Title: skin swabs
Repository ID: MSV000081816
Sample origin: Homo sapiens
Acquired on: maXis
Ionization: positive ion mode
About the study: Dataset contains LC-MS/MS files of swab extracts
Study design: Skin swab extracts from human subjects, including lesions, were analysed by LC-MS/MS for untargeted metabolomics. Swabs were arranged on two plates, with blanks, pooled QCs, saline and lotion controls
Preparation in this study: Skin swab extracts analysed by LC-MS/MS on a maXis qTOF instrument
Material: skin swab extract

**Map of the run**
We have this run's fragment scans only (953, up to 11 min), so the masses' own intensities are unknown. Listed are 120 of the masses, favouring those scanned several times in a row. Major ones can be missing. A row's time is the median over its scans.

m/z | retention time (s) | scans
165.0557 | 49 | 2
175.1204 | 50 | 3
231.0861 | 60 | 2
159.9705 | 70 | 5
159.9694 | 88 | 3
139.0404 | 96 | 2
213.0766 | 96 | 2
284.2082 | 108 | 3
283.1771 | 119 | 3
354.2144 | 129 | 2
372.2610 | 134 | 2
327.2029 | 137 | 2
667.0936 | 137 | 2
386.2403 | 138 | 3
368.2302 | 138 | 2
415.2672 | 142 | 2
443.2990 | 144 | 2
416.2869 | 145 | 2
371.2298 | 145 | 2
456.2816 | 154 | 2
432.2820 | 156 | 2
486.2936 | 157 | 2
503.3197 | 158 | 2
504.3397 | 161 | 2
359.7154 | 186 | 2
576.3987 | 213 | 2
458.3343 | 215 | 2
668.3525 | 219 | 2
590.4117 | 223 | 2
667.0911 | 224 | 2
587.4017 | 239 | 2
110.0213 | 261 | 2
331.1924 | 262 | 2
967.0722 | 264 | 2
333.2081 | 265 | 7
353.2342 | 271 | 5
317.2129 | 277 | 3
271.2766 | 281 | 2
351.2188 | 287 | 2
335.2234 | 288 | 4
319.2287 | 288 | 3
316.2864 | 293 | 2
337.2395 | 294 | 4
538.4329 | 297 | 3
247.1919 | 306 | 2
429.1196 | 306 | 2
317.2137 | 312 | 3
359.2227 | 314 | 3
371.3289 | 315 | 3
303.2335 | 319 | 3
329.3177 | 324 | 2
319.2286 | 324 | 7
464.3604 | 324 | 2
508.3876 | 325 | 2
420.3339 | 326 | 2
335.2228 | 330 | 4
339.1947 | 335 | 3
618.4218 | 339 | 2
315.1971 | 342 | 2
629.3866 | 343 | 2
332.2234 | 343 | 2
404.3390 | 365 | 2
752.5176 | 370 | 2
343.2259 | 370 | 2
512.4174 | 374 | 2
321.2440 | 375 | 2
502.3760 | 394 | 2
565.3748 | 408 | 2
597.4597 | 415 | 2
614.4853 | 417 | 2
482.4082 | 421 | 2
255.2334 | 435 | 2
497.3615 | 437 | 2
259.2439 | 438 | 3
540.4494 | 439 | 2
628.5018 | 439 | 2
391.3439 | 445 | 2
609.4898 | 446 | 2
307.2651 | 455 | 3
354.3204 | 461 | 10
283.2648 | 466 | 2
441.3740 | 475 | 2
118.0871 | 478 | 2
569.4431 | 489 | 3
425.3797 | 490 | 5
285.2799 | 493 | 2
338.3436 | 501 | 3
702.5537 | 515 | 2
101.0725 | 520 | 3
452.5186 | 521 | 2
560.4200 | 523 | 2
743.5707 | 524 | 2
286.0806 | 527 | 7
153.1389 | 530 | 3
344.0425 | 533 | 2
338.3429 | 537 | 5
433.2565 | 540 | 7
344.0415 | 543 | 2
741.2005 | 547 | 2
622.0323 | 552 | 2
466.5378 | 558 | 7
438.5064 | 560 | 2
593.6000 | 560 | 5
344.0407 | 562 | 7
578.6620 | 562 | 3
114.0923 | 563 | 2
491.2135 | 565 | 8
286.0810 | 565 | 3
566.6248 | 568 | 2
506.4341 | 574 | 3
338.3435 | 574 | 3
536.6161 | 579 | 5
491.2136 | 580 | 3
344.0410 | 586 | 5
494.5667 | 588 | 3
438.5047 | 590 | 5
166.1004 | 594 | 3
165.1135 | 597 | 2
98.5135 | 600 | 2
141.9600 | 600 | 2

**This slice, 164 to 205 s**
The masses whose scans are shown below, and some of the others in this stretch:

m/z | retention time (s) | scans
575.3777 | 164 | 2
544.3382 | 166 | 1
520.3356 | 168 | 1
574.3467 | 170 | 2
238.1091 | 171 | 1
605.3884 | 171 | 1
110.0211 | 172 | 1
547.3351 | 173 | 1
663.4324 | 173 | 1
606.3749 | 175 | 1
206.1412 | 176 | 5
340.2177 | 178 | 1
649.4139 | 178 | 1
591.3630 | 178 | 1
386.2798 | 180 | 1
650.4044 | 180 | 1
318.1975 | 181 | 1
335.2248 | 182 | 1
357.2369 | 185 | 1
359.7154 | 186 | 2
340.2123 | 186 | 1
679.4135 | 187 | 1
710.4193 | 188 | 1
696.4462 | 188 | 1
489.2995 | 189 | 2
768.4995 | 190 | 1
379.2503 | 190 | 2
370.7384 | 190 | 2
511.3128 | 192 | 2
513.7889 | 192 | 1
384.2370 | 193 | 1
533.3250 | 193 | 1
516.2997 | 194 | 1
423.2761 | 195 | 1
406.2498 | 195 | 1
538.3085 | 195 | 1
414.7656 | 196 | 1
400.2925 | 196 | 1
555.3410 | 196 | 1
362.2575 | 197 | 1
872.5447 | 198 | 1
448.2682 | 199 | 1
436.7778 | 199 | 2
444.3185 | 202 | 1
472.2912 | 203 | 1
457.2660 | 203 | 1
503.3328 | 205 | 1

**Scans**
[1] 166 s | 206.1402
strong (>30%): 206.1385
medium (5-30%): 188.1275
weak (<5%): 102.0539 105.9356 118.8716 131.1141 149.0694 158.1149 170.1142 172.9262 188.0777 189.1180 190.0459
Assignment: Tentative composition C9H20NO4+.

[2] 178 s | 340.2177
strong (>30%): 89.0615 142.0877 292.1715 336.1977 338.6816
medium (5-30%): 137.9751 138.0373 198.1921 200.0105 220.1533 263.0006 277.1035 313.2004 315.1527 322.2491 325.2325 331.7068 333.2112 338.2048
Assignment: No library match. Formula: undetermined. By mass alone: 89.0615 C4H9O2+.

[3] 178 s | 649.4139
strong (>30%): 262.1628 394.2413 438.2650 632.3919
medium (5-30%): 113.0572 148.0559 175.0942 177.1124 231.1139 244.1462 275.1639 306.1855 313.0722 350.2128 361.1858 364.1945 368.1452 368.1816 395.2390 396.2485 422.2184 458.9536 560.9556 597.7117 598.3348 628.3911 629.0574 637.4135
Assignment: Tentative composition C28H61N2O14+. Another ion of the same compound would help confirm this.

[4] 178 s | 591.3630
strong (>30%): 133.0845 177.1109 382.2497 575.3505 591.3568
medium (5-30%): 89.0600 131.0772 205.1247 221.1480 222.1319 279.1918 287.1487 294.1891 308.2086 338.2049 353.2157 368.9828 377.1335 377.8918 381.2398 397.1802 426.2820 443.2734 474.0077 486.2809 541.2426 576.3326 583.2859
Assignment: Tentative composition C26H55O14+. A better scan would help confirm this.

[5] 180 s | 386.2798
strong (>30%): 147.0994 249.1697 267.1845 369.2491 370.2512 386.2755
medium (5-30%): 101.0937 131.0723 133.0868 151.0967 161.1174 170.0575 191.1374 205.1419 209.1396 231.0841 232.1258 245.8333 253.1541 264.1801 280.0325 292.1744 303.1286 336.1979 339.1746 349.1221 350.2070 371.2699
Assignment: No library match. Formula candidates: C23H36N3O2+, score 0.09.

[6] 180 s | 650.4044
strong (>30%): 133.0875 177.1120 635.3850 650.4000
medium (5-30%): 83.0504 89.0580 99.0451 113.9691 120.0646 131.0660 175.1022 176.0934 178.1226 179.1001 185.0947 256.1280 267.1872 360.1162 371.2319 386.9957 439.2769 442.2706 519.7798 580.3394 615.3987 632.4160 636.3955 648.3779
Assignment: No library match. Formula: undetermined. By mass alone: 120.0646 C4H10NO3+, 89.0580 C4H9O2+.

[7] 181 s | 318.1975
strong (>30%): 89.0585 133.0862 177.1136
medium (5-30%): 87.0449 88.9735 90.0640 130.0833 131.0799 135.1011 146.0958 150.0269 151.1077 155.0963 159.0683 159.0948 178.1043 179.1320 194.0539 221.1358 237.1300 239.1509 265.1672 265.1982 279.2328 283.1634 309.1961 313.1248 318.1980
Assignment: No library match. Formula: undetermined. By mass alone: 135.1011 C6H15O3+, 131.0799 C5H11N2O2+, 89.0585 C4H9O2+, 87.0449 C4H7O2+.

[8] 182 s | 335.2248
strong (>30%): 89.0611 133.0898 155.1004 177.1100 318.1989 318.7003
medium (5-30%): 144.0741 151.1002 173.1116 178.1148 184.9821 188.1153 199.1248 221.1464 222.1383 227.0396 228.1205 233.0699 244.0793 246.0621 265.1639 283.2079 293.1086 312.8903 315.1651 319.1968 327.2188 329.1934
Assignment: Tentative composition C20H31O4+. A better scan would help confirm this. Some main peaks are unassigned, so the spectrum may be mixed.

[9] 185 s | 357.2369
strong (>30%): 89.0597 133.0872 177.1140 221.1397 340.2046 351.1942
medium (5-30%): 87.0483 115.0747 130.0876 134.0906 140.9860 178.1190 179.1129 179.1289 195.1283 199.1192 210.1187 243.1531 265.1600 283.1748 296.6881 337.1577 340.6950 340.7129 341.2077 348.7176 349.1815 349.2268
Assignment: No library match. Formula: undetermined. By mass alone: 130.0876 C6H12NO2+, 89.0597 C4H9O2+.

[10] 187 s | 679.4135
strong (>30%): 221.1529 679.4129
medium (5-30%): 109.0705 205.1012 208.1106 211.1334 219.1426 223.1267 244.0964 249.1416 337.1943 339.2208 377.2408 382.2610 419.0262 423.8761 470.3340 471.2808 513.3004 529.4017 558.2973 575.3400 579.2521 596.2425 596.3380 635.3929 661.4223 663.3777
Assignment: Tentative composition C30H63O16+. A better scan would help confirm this.

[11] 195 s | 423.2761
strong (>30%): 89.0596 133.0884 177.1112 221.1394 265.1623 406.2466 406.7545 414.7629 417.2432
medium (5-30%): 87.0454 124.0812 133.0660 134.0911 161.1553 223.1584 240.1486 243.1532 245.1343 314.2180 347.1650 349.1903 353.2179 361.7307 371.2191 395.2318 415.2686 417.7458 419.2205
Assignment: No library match. Formula: undetermined. Neutral losses: NH3 to 406.2466. By mass alone: 161.1553 C9H21O2+, 89.0596 C4H9O2+, 87.0454 C4H7O2+.

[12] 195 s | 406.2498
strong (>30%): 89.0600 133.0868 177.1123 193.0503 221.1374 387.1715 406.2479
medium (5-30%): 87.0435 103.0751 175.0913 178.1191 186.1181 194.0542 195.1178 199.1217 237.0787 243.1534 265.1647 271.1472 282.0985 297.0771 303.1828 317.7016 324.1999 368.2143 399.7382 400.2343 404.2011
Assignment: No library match. Formula: undetermined. By mass alone: 89.0600 C4H9O2+, 87.0435 C4H7O2+.

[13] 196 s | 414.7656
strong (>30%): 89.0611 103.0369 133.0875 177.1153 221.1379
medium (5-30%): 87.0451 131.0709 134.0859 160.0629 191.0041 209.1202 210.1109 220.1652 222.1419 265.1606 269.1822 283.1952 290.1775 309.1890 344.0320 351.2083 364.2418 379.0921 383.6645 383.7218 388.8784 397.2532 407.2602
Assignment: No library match. Formula: undetermined. Neutral losses: CH5N to 383.7218. By mass alone: 103.0369 C4H7O3+, 89.0611 C4H9O2+, 87.0451 C4H7O2+.

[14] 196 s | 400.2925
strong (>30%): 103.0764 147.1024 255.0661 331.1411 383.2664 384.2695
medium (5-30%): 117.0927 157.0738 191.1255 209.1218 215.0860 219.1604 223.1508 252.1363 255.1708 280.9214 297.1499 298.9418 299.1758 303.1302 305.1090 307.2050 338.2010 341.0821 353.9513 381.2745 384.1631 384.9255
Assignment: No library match. Formula: undetermined. Neutral losses: NH3 to 383.2664. By mass alone: 117.0927 C6H13O2+.

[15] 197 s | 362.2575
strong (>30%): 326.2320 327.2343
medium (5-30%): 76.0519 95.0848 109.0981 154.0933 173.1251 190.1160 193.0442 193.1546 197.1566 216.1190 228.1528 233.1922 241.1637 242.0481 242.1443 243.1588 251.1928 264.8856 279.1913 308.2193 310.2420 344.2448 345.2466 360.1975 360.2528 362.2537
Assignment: Likely formula C18H35NO6 ([M+H]+, ion C18H36NO6+). Likely class: Carboxylic acids and derivatives. A better scan would help confirm this.
Assigned peaks:
- 95.0848 C7H11+
- 233.1922 C16H25O+
- 243.1588 C13H23O4+ (C5H13NO2 lost)
- 326.2320 C18H32NO4+ (2 H2O lost)
- 344.2448 C18H34NO5+ (H2O lost)
- 362.2537 C18H36NO6+ (precursor)
Ranked candidates for C18H35NO6 [M+H]+:
- 0.17 O=C(O)CNC(=O)CCCCCCCC(O)C(O)CCCCCCO (in silico)
- 0.83 not listed

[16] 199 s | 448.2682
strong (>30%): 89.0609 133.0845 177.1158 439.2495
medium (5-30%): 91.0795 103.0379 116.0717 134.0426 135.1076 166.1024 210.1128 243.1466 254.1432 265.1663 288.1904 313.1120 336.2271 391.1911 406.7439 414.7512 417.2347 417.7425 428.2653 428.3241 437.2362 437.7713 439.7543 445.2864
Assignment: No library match. Formula: undetermined. Neutral losses: HF to 428.2653. By mass alone: 116.0717 C5H10NO2+, 103.0379 C4H7O3+, 89.0609 C4H9O2+.

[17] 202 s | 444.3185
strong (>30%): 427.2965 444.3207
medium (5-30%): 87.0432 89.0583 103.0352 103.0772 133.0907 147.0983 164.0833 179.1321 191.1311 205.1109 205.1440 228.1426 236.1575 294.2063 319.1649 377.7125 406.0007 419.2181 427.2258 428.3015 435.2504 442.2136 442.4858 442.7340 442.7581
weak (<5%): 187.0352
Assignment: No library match. Formula: undetermined. By mass alone: 89.0583 C4H9O2+, 87.0432 C4H7O2+.

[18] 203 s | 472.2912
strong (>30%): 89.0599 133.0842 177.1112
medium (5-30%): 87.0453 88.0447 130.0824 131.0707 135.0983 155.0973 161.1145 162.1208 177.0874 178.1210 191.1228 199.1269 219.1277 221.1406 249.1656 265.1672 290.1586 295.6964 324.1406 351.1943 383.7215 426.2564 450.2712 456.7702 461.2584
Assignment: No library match. Formula: undetermined. By mass alone: 89.0599 C4H9O2+, 87.0453 C4H7O2+.

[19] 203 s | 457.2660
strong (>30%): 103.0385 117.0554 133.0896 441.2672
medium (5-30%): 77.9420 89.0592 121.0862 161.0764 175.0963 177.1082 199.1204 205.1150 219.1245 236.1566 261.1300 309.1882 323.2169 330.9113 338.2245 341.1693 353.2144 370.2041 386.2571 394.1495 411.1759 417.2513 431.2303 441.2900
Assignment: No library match. Formula: undetermined. By mass alone: 103.0385 C4H7O3+, 89.0592 C4H9O2+.

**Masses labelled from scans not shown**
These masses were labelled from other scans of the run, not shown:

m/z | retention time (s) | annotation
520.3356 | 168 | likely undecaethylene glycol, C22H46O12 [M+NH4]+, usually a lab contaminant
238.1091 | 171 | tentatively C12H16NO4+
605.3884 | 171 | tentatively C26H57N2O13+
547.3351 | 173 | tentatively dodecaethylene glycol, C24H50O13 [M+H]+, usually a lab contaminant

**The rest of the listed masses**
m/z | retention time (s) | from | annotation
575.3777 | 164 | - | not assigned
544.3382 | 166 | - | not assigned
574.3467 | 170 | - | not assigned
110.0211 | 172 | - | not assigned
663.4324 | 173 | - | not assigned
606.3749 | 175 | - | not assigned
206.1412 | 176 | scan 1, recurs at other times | tentatively C9H20NO4+ (perhaps background, or a peak's tail)
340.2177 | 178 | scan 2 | not assigned
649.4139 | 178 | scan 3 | tentatively C28H61N2O14+
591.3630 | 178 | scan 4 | tentatively C26H55O14+
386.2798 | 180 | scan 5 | not assigned
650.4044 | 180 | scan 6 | not assigned
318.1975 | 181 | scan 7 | not assigned
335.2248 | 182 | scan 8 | tentatively C20H31O4+ (the spectrum may be mixed)
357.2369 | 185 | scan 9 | not assigned
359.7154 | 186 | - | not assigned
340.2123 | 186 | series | likely a PEG-type polymer or detergent, one of a series with steps of C2H4O
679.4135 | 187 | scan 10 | tentatively C30H63O16+
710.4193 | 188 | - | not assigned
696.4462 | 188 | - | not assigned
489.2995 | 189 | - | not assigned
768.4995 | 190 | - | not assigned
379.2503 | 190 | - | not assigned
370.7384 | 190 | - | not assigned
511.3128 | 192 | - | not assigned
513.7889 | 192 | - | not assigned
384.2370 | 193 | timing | probably [M+Na]+ of the molecule that gives 362.2575 (C18H35NO6)
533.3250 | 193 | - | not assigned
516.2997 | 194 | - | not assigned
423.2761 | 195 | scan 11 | not assigned
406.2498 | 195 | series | likely a PEG-type polymer or detergent, one of a series with steps of C2H4O
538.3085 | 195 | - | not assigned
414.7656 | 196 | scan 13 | not assigned
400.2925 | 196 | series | likely a PEG-type polymer or detergent, one of a series with steps of C2H4O
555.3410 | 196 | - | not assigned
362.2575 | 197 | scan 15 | probably C18H35NO6 [M+H]+
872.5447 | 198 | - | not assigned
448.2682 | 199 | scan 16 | not assigned
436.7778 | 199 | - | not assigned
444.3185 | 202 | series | likely a PEG-type polymer or detergent, one of a series with steps of C2H4O
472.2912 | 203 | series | likely a PEG-type polymer or detergent, one of a series with steps of C2H4O
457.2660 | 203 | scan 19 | not assigned
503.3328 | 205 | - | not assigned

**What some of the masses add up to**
- At 197 s, 2 masses probably come from one molecule, C18H35NO6: 362.2575 [M+H]+ and 384.2370 [M+Na]+.